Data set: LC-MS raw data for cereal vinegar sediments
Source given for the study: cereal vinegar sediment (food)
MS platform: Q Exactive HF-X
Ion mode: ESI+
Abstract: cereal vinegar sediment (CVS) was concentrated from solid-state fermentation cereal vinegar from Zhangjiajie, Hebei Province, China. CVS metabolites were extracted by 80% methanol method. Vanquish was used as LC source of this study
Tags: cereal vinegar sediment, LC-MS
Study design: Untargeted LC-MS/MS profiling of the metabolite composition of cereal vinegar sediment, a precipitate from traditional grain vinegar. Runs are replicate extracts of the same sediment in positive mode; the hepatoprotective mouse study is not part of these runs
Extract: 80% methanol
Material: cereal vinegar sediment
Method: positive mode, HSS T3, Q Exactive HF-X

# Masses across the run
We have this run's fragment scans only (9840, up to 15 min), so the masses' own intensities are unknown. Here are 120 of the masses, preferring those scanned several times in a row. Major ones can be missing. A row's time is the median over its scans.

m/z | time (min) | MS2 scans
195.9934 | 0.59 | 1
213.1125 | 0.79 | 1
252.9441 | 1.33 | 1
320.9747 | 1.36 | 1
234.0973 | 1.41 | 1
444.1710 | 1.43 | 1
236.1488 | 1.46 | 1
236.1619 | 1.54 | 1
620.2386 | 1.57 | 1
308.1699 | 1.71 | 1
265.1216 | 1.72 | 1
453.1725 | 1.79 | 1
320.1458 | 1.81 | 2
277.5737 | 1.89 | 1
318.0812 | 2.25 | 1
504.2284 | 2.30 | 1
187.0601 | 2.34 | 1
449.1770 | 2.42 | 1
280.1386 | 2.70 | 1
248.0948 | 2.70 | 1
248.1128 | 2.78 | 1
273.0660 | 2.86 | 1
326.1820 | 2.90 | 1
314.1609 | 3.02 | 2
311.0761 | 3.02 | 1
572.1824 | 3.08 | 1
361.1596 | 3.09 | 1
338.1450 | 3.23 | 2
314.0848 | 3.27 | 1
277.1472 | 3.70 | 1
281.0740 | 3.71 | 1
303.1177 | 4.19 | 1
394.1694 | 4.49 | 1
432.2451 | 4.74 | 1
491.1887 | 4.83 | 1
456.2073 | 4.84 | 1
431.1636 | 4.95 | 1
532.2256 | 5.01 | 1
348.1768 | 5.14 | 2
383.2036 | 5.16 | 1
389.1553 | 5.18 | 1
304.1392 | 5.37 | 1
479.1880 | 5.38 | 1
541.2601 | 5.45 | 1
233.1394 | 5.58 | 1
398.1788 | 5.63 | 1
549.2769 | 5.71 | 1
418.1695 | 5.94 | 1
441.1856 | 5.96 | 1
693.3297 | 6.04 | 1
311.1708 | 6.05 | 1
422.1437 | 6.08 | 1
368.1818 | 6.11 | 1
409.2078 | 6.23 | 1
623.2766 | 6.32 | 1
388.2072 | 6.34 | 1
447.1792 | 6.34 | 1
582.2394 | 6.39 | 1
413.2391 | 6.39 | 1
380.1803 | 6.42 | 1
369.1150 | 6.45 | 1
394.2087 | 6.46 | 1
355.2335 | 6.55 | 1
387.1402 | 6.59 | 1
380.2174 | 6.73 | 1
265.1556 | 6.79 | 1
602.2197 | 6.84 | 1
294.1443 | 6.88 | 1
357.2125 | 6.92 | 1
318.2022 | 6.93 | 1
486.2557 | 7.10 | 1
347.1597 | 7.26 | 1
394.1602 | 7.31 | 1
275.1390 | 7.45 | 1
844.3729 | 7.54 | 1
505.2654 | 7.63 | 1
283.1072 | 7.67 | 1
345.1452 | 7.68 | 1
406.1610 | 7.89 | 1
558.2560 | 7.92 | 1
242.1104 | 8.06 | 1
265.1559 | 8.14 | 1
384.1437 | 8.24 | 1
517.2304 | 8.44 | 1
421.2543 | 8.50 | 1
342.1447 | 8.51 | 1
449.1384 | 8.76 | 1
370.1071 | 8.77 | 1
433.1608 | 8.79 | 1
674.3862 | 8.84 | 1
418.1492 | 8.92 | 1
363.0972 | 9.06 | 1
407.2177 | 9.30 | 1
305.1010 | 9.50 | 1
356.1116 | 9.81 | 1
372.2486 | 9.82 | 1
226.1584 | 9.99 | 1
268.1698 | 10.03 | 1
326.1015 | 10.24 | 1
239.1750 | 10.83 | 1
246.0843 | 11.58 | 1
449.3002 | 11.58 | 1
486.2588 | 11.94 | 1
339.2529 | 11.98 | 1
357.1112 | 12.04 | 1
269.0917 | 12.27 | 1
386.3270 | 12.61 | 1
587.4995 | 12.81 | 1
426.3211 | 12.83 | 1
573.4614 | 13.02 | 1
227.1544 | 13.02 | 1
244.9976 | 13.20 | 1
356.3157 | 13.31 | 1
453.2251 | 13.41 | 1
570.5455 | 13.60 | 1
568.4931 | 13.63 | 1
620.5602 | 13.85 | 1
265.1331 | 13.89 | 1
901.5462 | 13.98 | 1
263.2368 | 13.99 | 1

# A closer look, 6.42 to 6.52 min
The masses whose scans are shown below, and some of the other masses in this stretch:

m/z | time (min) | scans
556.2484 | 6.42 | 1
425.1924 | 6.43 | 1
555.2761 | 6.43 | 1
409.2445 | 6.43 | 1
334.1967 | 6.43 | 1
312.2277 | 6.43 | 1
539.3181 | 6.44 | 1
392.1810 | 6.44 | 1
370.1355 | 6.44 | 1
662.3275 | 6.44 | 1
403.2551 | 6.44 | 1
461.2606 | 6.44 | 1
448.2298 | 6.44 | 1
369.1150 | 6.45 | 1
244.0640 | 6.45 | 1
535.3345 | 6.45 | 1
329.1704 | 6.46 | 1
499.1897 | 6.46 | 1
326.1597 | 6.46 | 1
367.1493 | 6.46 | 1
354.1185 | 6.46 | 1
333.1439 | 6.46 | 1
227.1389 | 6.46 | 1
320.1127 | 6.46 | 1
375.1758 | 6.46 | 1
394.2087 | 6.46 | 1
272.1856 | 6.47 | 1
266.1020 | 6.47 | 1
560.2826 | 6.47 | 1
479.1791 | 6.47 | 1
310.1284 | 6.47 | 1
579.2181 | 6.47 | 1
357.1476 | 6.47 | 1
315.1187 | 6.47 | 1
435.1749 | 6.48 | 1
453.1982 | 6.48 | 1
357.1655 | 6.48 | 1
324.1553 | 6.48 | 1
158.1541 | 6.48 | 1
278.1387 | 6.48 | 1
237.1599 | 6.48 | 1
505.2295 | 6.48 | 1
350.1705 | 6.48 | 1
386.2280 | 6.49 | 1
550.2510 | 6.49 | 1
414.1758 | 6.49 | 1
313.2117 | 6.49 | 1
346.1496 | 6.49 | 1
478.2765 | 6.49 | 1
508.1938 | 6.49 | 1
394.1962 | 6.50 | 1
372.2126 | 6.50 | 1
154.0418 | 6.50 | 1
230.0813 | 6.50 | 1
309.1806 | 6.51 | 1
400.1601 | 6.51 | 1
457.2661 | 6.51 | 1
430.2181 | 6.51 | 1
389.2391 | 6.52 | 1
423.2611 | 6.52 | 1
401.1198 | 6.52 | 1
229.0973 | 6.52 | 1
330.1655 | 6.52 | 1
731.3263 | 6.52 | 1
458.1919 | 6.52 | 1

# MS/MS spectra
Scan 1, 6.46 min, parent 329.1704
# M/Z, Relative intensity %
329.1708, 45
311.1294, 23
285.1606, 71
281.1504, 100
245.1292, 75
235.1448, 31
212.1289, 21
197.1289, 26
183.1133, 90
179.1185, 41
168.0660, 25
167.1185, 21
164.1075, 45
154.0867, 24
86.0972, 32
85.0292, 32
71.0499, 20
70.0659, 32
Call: C15H25N2O6+; most likely C15H24N2O6 as [M+H]+. No structure assigned. Estimated probability 0.86.
Annotated peaks:
  m/z 70.0659 C4H8N+
  m/z 71.0499 C4H7O+
  m/z 85.0292 C4H5O2+
  m/z 86.0972 C5H12N+
  m/z 154.0867 C8H12NO2+
  m/z 164.1075 C10H14NO+
  m/z 167.1185 C9H15N2O+
  m/z 168.0660 C8H10NO3+
  m/z 179.1185 C10H15N2O+
  m/z 183.1133 C9H15N2O2+
  m/z 197.1289 C10H17N2O2+
  m/z 212.1289 C11H18NO3+
  m/z 235.1448 C13H19N2O2+ (C2H6O4 lost)
  m/z 245.1292 C14H17N2O2+
  m/z 281.1504 C14H21N2O4+ (CH4O2 lost)
  m/z 329.1708 C15H25N2O6+ precursor

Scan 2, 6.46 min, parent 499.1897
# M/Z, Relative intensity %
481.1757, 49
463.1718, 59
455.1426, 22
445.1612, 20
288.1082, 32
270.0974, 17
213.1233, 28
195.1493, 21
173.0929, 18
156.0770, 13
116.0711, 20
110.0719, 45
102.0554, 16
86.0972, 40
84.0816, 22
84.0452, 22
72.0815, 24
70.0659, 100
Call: Neutral losses: 2 H2O to 463.1718, 3 H2O to 445.1612. Low-mass fragments fit 173.0929 C7H13N2O3+, 156.0770 C6H10N3O2+, 116.0711 C5H10NO2+, 110.0719 C5H8N3+, 102.0554 C4H8NO2+, 86.0972 C5H12N+, 84.0816 C5H10N+, 84.0452 C4H6NO+, 72.0815 C4H10N+, 70.0659 C4H8N+.

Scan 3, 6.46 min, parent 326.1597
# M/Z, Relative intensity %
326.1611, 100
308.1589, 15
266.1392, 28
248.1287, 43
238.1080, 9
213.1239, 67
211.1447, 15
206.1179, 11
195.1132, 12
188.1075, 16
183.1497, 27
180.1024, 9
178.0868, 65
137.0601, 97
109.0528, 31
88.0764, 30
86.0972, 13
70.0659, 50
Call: Best ion formula, uncertain: C16H24NO6+. Estimated probability 0.72.
Annotated peaks:
  m/z 70.0659 C4H8N+
  m/z 86.0972 C5H12N+
  m/z 88.0764 C4H10NO+
  m/z 109.0528 C6H7NO+•
  m/z 137.0601 C8H9O2+
  m/z 178.0868 C10H12NO2+
  m/z 180.1024 C10H14NO2+
  m/z 188.1075 C12H14NO+
  m/z 206.1179 C12H16NO2+
  m/z 238.1080 C12H16NO4+ (C4H8O2 lost)
  m/z 248.1287 C14H18NO3+ (C2H6O3 lost)
  m/z 266.1392 C14H20NO4+ (C2H4O2 lost)
  m/z 326.1611 C16H24NO6+ precursor

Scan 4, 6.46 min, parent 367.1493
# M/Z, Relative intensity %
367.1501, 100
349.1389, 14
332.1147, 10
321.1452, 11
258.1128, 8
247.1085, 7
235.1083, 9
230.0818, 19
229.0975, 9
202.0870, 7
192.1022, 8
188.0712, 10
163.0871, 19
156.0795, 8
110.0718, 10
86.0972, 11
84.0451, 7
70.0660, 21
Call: Likely 1-beta-D-Glucopyranosyl-L-tryptophan, NC(Cc1cn(C2OC(CO)C(O)C(O)C2O)c2ccccc12)C(=O)O or a close isomer (C17H22N2O7, [M+H]+). Estimated probability 0.71.
Annotated peaks:
  m/z 70.0660 C4H8N+
  m/z 84.0451 C4H6NO+
  m/z 86.0972 C5H12N+
  m/z 163.0871 C9H11N2O+
  m/z 188.0712 C11H10NO2+
  m/z 192.1022 C11H14NO2+
  m/z 202.0870 C12H12NO2+
  m/z 229.0975 C13H13N2O2+
  m/z 230.0818 C13H12NO3+
  m/z 235.1083 C12H15N2O3+
  m/z 247.1085 C13H15N2O3+
  m/z 258.1128 C15H16NO3+
  m/z 321.1452 C16H21N2O5+ (CH2O2 lost)
  m/z 332.1147 C17H18NO6+ (H2O + NH3 lost)
  m/z 367.1501 C17H23N2O7+ precursor
Ranked candidates for C17H22N2O7 [M+H]+:
  Tryptophan 2-C-mannoside, NC(Cc1c(C2OC(CO)C(O)C(O)C2O)[nH]c2ccccc12)C(=O)O (0.05)
  1-beta-D-Glucopyranosyl-L-tryptophan, NC(Cc1cn(C2OC(CO)C(O)C(O)C2O)c2ccccc12)C(=O)O (0.05)
  something else (0.90)

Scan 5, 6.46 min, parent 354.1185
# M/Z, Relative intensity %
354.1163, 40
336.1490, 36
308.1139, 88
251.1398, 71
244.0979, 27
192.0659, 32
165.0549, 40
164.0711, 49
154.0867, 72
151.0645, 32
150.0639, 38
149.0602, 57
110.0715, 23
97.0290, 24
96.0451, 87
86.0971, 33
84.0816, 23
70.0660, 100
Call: Ion formula C16H20NO8+; adduct and structure open. Estimated probability 0.99.
Annotated peaks:
  m/z 70.0660 C4H8N+
  m/z 84.0816 C5H10N+
  m/z 86.0971 C5H12N+
  m/z 96.0451 C5H6NO+
  m/z 97.0290 C5H5O2+
  m/z 149.0602 C9H9O2+
  m/z 154.0867 C8H12NO2+
  m/z 164.0711 C9H10NO2+
  m/z 165.0549 C9H9O3+
  m/z 192.0659 C10H10NO3+
  m/z 244.0979 C14H14NO3+
  m/z 308.1139 C15H18NO6+ (CH2O2 lost)
  m/z 354.1163 C16H20NO8+ precursor

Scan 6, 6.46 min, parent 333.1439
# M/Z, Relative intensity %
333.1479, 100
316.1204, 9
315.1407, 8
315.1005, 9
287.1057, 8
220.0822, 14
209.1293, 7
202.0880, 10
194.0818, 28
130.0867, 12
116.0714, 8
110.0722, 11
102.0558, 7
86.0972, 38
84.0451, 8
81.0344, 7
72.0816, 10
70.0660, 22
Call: Best ion formula, uncertain: C17H21N2O5+. A better scan would help confirm this. Estimated probability 0.64.
Annotated peaks:
  m/z 70.0660 C4H8N+
  m/z 72.0816 C4H10N+
  m/z 81.0344 C5H5O+
  m/z 84.0451 C4H6NO+
  m/z 86.0972 C5H12N+
  m/z 102.0558 C4H8NO2+
  m/z 116.0714 C5H10NO2+
  m/z 130.0867 C6H12NO2+
  m/z 194.0818 C10H12NO3+
  m/z 202.0880 C12H12NO2+
  m/z 209.1293 C11H17N2O2+
  m/z 316.1204 C17H18NO5+ (NH3 lost)
  m/z 333.1479 C17H21N2O5+ precursor

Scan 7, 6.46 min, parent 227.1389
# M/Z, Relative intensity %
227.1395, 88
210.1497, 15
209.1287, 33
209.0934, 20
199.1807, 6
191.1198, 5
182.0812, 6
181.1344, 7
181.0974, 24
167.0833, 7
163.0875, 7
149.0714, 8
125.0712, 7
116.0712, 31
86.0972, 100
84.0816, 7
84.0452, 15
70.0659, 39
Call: Ion formula C11H19N2O3+; adduct and structure open. Estimated probability 1.00.
Annotated peaks:
  m/z 70.0659 C4H8N+
  m/z 84.0452 C4H6NO+
  m/z 84.0816 C5H10N+
  m/z 86.0972 C5H12N+
  m/z 116.0712 C5H10NO2+
  m/z 125.0712 C6H9N2O+
  m/z 149.0714 C8H9N2O+
  m/z 163.0875 C9H11N2O+
  m/z 181.0974 C9H13N2O2+ (C2H6O lost)
  m/z 181.1344 C10H17N2O+ (CH2O2 lost)
  m/z 182.0812 C9H12NO3+ (C2H7N lost)
  m/z 209.1287 C11H17N2O2+ (H2O lost)
  m/z 227.1395 C11H19N2O3+ precursor

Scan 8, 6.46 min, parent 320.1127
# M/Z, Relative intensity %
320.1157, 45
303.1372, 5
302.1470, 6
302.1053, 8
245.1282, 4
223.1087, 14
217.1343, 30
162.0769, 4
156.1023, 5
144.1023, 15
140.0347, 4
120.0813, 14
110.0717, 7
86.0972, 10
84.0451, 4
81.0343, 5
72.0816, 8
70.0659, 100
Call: Ion formula C16H18NO6+; adduct and structure open. A better scan would help confirm this. Estimated probability 0.96.
Annotated peaks:
  m/z 70.0659 C4H8N+
  m/z 72.0816 C4H10N+
  m/z 81.0343 C5H5O+
  m/z 84.0451 C4H6NO+
  m/z 86.0972 C5H12N+
  m/z 120.0813 C8H10N+
  m/z 140.0347 C6H6NO3+
  m/z 156.1023 C8H14NO2+
  m/z 320.1157 C16H18NO6+ precursor

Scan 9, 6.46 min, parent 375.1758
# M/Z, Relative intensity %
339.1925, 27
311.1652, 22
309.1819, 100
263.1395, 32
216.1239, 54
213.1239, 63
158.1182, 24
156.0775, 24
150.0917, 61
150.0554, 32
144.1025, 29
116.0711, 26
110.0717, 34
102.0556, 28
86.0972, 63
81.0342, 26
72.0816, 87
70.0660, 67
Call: Best ion formula, uncertain: C16H27N2O8+. This ion alone may not settle the call. Estimated probability 0.79.
Annotated peaks:
  m/z 70.0660 C4H8N+
  m/z 72.0816 C4H10N+
  m/z 81.0342 C5H5O+
  m/z 86.0972 C5H12N+
  m/z 102.0556 C4H8NO2+
  m/z 116.0711 C5H10NO2+
  m/z 144.1025 C7H14NO2+
  m/z 150.0554 C8H8NO2+
  m/z 150.0917 C9H12NO+
  m/z 158.1182 C8H16NO2+
  m/z 213.1239 C10H17N2O3+
  m/z 216.1239 C10H18NO4+
  m/z 263.1395 C14H19N2O3+

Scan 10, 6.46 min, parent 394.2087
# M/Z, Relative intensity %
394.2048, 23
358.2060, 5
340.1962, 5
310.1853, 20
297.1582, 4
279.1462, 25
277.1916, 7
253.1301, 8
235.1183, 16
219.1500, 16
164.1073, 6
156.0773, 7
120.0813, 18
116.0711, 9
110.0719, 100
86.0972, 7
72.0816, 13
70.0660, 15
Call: C18H28N5O5+; most likely C18H27N5O5 as [M+H]+. No structure assigned. Estimated probability 0.98. Likely class: Carboxylic acids and derivatives.
Annotated peaks:
  m/z 70.0660 C4H8N+
  m/z 72.0816 C4H10N+
  m/z 86.0972 C5H12N+
  m/z 110.0719 C5H8N3+
  m/z 116.0711 C5H10NO2+
  m/z 120.0813 C8H10N+
  m/z 156.0773 C6H10N3O2+
  m/z 164.1073 C10H14NO+
  m/z 219.1500 C13H19N2O+
  m/z 253.1301 C11H17N4O3+
  m/z 277.1916 C16H25N2O2+
  m/z 279.1462 C13H19N4O3+

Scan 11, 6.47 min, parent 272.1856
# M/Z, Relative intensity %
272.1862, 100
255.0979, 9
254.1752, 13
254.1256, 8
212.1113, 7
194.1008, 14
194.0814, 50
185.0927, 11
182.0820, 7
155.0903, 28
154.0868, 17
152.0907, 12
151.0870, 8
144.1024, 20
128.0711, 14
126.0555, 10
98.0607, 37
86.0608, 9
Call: Neutral losses: H2O to 254.1752. Low-mass fragments fit 154.0868 C8H12NO2+, 144.1024 C7H14NO2+, 128.0711 C6H10NO2+, 126.0555 C6H8NO2+, 98.0607 C5H8NO+, 86.0608 C4H8NO+.

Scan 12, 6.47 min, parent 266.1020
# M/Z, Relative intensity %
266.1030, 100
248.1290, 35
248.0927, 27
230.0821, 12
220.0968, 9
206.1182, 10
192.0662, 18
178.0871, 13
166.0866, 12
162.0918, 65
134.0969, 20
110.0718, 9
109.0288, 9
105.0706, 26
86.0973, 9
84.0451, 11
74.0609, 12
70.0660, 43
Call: C13H16NO5+; most likely C13H15NO5 as [M+H]+. No structure assigned. Estimated probability 0.71.
Annotated peaks:
  m/z 70.0660 C4H8N+
  m/z 74.0609 C3H8NO+
  m/z 84.0451 C4H6NO+
  m/z 86.0973 C5H12N+
  m/z 105.0706 C8H9+
  m/z 109.0288 C6H5O2+
  m/z 134.0969 C9H12N+
  m/z 162.0918 C10H12NO+
  m/z 166.0866 C9H12NO2+
  m/z 178.0871 C10H12NO2+ (C3H4O3 lost)
  m/z 192.0662 C10H10NO3+ (C3H6O2 lost)
  m/z 230.0821 C13H12NO3+ (2 H2O lost)
  m/z 248.0927 C13H14NO4+ (H2O lost)
  m/z 266.1030 C13H16NO5+ precursor

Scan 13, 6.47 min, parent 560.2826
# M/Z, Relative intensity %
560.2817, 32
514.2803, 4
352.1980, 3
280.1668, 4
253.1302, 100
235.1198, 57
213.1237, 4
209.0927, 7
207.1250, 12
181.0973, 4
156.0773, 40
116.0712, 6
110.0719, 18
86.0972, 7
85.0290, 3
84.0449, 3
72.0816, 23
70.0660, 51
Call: C26H38N7O7+; most likely C26H37N7O7 as [M+H]+. No structure assigned. Estimated probability 0.91.
Annotated peaks:
  m/z 70.0660 C4H8N+
  m/z 72.0816 C4H10N+
  m/z 86.0972 C5H12N+
  m/z 110.0719 C5H8N3+
  m/z 116.0712 C5H10NO2+
  m/z 156.0773 C6H10N3O2+
  m/z 207.1250 C10H15N4O+
  m/z 209.0927 C10H13N2O3+
  m/z 213.1237 C10H17N2O3+
  m/z 235.1198 C11H15N4O2+
  m/z 514.2803 C25H36N7O5+ (CH2O2 lost)
  m/z 560.2817 C26H38N7O7+ precursor

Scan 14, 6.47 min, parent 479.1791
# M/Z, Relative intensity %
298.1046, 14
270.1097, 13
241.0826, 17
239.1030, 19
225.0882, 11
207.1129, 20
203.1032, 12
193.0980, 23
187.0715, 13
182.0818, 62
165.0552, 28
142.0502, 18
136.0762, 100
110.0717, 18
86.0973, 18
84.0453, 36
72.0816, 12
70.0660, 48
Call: Low-mass fragments fit 142.0502 C6H8NO3+, 136.0762 C8H10NO+, 110.0717 C5H8N3+, 86.0973 C5H12N+, 84.0453 C4H6NO+, 72.0816 C4H10N+, 70.0660 C4H8N+.

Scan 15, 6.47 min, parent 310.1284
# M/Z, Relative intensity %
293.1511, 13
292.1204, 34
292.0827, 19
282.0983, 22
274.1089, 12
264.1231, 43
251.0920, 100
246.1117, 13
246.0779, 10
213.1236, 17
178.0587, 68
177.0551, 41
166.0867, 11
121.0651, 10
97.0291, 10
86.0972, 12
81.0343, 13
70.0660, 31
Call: Neutral losses: H2O to 292.1204, C2H4 to 282.0983, 2 H2O to 274.1089. Low-mass fragments fit 121.0651 C8H9O+, 97.0291 C5H5O2+, 86.0972 C5H12N+, 81.0343 C5H5O+, 70.0660 C4H8N+.

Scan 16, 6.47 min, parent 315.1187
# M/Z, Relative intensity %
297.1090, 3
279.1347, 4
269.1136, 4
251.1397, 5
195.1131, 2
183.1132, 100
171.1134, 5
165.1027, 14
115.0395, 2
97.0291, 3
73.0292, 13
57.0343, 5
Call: C13H19N2O7+; most likely C13H18N2O7 as [M+H]+. No structure assigned. Estimated probability 0.74.
Annotated peaks:
  m/z 57.0343 C3H5O+
  m/z 73.0292 C3H5O2+
  m/z 165.1027 C9H13N2O+
  m/z 171.1134 C8H15N2O2+
  m/z 183.1132 C9H15N2O2+
Ranked candidates for C13H18N2O7 [M+H]+:
  2-(4-ethoxy-2-nitroanilino)oxane-3,4,5-triol, CCOc1ccc(NC2OCC(O)C(O)C2O)c([N+](=O)[O-])c1 (0.28)
  something else (0.72)

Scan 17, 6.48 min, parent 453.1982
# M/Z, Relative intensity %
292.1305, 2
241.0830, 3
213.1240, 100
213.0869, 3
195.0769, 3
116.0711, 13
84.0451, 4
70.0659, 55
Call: Ion formula C20H29N4O8+; adduct and structure open. Estimated probability 0.97.
Annotated peaks:
  m/z 70.0659 C4H8N+
  m/z 116.0711 C5H10NO2+
  m/z 213.1240 C10H17N2O3+

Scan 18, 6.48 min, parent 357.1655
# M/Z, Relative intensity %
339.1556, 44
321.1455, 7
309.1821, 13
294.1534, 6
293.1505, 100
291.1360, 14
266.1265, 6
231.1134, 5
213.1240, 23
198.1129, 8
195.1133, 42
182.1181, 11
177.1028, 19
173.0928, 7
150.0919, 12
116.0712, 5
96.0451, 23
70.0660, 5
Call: Ion formula C16H25N2O7+; adduct and structure open. Estimated probability 0.99.
Annotated peaks:
  m/z 70.0660 C4H8N+
  m/z 96.0451 C5H6NO+
  m/z 116.0712 C5H10NO2+
  m/z 150.0919 C9H12NO+
  m/z 173.0928 C7H13N2O3+
  m/z 177.1028 C10H13N2O+
  m/z 182.1181 C10H16NO2+
  m/z 195.1133 C10H15N2O2+
  m/z 198.1129 C10H16NO3+
  m/z 213.1240 C10H17N2O3+
  m/z 231.1134 C13H15N2O2+
  m/z 291.1360 C15H19N2O4+
  m/z 293.1505 C15H21N2O4+ (CH2O2 + H2O lost)
  m/z 321.1455 C16H21N2O5+ (2 H2O lost)
  m/z 339.1556 C16H23N2O6+ (H2O lost)

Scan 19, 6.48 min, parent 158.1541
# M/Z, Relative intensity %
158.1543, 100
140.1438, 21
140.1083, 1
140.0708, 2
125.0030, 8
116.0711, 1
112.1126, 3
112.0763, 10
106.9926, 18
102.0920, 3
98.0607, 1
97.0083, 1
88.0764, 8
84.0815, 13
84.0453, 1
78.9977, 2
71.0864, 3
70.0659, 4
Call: C9H20NO+; most likely C9H19NO as [M+H]+. No structure assigned. Estimated probability 0.97.
Annotated peaks:
  m/z 70.0659 C4H8N+ (C5H12O lost)
  m/z 71.0864 C5H11+ (C4H9NO lost)
  m/z 84.0815 C5H10N+ (C4H10O lost)
  m/z 88.0764 C4H10NO+ (C5H10 lost)
  m/z 102.0920 C5H12NO+ (C4H8 lost)
  m/z 112.1126 C7H14N+ (C2H6O lost)
  m/z 140.1438 C9H18N+ (H2O lost)
  m/z 158.1543 C9H20NO+ precursor

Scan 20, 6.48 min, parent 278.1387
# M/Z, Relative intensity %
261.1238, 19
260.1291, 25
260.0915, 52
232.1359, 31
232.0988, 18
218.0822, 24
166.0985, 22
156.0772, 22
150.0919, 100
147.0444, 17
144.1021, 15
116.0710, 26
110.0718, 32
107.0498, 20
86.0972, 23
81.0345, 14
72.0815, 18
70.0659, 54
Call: Neutral losses: H2O to 260.1291, C2H6O to 232.0988. Low-mass fragments fit 156.0772 C6H10N3O2+, 150.0919 C9H12NO+, 116.0710 C5H10NO2+, 110.0718 C5H8N3+, 107.0498 C7H7O+, 86.0972 C5H12N+, 72.0815 C4H10N+, 70.0659 C4H8N+.

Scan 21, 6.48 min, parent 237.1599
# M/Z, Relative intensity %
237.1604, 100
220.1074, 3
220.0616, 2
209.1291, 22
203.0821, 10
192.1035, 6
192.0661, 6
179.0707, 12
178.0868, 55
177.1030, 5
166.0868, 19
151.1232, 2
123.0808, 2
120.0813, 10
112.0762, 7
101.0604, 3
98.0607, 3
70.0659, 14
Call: Ion formula C13H21N2O2+; adduct and structure open. Estimated probability 0.98.
Annotated peaks:
  m/z 70.0659 C4H8N+
  m/z 98.0607 C5H8NO+
  m/z 101.0604 C5H9O2+
  m/z 112.0762 C6H10NO+
  m/z 120.0813 C8H10N+
  m/z 151.1232 C9H15N2+ (C4H6O2 lost)
  m/z 166.0868 C9H12NO2+ (C4H9N lost)
  m/z 177.1030 C10H13N2O+ (C3H8O lost)
  m/z 178.0868 C10H12NO2+ (C3H9N lost)
  m/z 192.1035 C11H14NO2+ (C2H7N lost)
  m/z 209.1291 C11H17N2O2+ (C2H4 lost)
  m/z 237.1604 C13H21N2O2+ precursor

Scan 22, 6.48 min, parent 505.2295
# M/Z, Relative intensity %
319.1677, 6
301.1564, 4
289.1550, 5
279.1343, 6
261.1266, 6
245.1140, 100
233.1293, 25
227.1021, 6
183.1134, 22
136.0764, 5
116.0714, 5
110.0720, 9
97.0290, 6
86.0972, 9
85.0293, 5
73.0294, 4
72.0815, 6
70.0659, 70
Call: C24H33N4O8+; most likely C24H32N4O8 as [M+H]+. No structure assigned. Estimated probability 1.00.
Annotated peaks:
  m/z 70.0659 C4H8N+
  m/z 72.0815 C4H10N+
  m/z 85.0293 C4H5O2+
  m/z 86.0972 C5H12N+
  m/z 97.0290 C5H5O2+
  m/z 110.0720 C5H8N3+
  m/z 116.0714 C5H10NO2+
  m/z 136.0764 C8H10NO+
  m/z 183.1134 C9H15N2O2+
  m/z 233.1293 C13H17N2O2+
  m/z 245.1140 C10H17N2O5+
  m/z 279.1343 C14H19N2O4+
  m/z 289.1550 C16H21N2O3+
  m/z 319.1677 C17H23N2O4+
Ranked candidates for C24H32N4O8 [M+H]+:
  O=C(O)CCC(NC(=O)C1CCCN1C(=O)C(Cc1ccc(O)cc1)NC(=O)C1CCCN1)C(=O)O (in silico) (0.16)
  something else (0.84)

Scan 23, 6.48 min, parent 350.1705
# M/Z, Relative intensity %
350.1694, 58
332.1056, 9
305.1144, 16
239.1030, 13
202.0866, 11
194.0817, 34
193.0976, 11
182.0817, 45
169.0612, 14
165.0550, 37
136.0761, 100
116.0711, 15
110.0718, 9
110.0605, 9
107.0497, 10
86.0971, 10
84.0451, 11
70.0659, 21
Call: Tentative formulas, best first: C17H24N3O5+ 0.56. If right, neutral C17H23N3O5, [M+H]+. Assuming C17H24N3O5+: fragments: 305.1144 C15H17N2O5+, 239.1030 C11H15N2O4+, 202.0866 C12H12NO2+, 194.0817 C10H12NO3+, 193.0976 C10H13N2O2+, 182.0817 C9H12NO3+, 169.0612 C7H9N2O3+, 165.0550 C9H9O3+, 136.0761 C8H10NO+, 116.0711 C5H10NO2+, 110.0718 C5H8N3+, 110.0605 C6H8NO+, 107.0497 C7H7O+, 86.0971 C5H12N+, 84.0451 C4H6NO+, 70.0659 C4H8N+. Neutral losses: C2H7N to 305.1144.

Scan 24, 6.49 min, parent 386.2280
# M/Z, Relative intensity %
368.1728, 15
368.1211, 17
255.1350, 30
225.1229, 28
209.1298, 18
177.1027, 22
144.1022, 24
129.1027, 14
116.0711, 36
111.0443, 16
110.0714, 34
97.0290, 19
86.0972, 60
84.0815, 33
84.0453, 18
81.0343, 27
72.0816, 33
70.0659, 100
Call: Best ion formula, uncertain: C18H32N3O6+. This ion alone may not settle the call. Estimated probability 0.73.
Annotated peaks:
  m/z 70.0659 C4H8N+
  m/z 72.0816 C4H10N+
  m/z 81.0343 C5H5O+
  m/z 84.0453 C4H6NO+
  m/z 84.0815 C5H10N+
  m/z 86.0972 C5H12N+
  m/z 97.0290 C5H5O2+
  m/z 110.0714 C5H8N3+
  m/z 111.0443 C6H7O2+
  m/z 116.0711 C5H10NO2+
  m/z 129.1027 C6H13N2O+
  m/z 144.1022 C7H14NO2+
  m/z 177.1027 C10H13N2O+
  m/z 209.1298 C11H17N2O2+
  m/z 255.1350 C12H19N2O4+

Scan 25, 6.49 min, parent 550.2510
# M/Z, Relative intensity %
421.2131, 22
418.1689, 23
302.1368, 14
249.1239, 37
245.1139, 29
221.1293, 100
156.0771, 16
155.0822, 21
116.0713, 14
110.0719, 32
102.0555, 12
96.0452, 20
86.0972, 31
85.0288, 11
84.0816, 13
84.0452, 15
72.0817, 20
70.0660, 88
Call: Low-mass fragments fit 156.0771 C6H10N3O2+, 155.0822 C7H11N2O2+, 116.0713 C5H10NO2+, 110.0719 C5H8N3+, 102.0555 C4H8NO2+, 96.0452 C5H6NO+, 86.0972 C5H12N+, 85.0288 C4H5O2+, 84.0816 C5H10N+, 84.0452 C4H6NO+, 70.0660 C4H8N+.

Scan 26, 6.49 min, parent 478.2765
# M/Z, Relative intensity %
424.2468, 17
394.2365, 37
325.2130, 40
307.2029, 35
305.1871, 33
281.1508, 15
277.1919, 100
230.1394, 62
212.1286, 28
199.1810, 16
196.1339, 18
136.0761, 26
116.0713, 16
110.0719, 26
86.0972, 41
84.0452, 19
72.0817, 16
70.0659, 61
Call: Neutral losses: 3 H2O to 424.2468. Low-mass fragments fit 136.0761 C8H10NO+, 116.0713 C5H10NO2+, 110.0719 C5H8N3+, 86.0972 C5H12N+, 84.0452 C4H6NO+, 70.0659 C4H8N+.

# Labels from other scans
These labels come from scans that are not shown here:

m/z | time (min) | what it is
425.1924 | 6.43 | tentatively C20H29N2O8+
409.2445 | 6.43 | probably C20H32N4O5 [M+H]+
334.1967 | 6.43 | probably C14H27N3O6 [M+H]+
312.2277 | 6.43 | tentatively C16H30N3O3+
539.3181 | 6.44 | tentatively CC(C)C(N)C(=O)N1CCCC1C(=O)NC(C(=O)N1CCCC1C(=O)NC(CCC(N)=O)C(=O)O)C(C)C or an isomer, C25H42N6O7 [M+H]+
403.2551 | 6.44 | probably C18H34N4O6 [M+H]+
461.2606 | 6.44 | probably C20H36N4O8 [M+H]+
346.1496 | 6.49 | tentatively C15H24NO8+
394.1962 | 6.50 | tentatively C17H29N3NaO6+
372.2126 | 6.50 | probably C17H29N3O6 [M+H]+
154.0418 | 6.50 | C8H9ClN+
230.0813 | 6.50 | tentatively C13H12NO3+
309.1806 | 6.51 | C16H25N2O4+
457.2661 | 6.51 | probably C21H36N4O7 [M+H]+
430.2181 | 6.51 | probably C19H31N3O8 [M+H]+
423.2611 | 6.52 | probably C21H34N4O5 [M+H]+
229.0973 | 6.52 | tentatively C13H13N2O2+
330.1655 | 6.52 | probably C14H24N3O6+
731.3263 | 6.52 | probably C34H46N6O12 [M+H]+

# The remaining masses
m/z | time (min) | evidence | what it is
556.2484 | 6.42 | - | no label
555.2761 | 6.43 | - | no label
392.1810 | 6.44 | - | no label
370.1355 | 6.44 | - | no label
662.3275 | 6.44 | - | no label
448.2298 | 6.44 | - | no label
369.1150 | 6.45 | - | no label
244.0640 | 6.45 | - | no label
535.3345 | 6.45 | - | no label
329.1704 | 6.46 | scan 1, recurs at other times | probably C15H24N2O6 [M+H]+ (perhaps background, or a peak's tail)
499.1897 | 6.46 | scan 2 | no label
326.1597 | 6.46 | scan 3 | tentatively C16H24NO6+
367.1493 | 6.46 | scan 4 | likely 1-beta-D-Glucopyranosyl-L-tryptophan or an isomer, C17H22N2O7 [M+H]+
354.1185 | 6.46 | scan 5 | C16H20NO8+
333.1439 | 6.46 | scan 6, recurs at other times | tentatively C17H21N2O5+ (perhaps background, or a peak's tail)
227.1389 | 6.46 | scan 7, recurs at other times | C11H19N2O3+ (perhaps background, or a peak's tail)
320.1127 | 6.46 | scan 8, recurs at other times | probably C16H18NO6+ (perhaps background, or a peak's tail)
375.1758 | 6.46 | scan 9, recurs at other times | tentatively C16H27N2O8+ (perhaps background, or a peak's tail)
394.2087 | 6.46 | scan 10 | probably C18H27N5O5 [M+H]+
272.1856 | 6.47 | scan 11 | no label
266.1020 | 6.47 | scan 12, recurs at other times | probably C13H15NO5 [M+H]+ (perhaps background, or a peak's tail)
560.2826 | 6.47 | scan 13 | probably C26H37N7O7 [M+H]+
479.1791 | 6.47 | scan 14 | no label
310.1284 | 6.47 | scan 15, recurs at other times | no label (perhaps background, or a peak's tail)
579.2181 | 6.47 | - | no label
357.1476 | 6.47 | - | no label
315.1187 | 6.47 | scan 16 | probably C13H18N2O7 [M+H]+
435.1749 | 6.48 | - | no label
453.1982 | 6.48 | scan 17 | C20H29N4O8+
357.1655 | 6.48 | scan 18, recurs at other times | C16H25N2O7+ (perhaps background, or a peak's tail)
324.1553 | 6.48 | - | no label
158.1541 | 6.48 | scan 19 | probably C9H19NO [M+H]+
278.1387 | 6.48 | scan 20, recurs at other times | no label (perhaps background, or a peak's tail)
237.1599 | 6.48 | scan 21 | C13H21N2O2+
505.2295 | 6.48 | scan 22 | probably C24H32N4O8 [M+H]+
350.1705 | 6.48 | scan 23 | no label
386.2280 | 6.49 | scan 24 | tentatively C18H32N3O6+
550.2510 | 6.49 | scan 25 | no label
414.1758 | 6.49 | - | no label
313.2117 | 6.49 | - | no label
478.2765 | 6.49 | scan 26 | no label
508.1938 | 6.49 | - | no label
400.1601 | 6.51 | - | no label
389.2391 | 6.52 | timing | probably [M+NH4]+ of the molecule that gives 372.2126 (C17H29N3O6)
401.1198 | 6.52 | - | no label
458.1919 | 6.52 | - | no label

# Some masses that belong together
- At 6.50 min, 2 masses probably come from one molecule, C17H29N3O6: 372.2126 [M+H]+ and 389.2391 [M+NH4]+.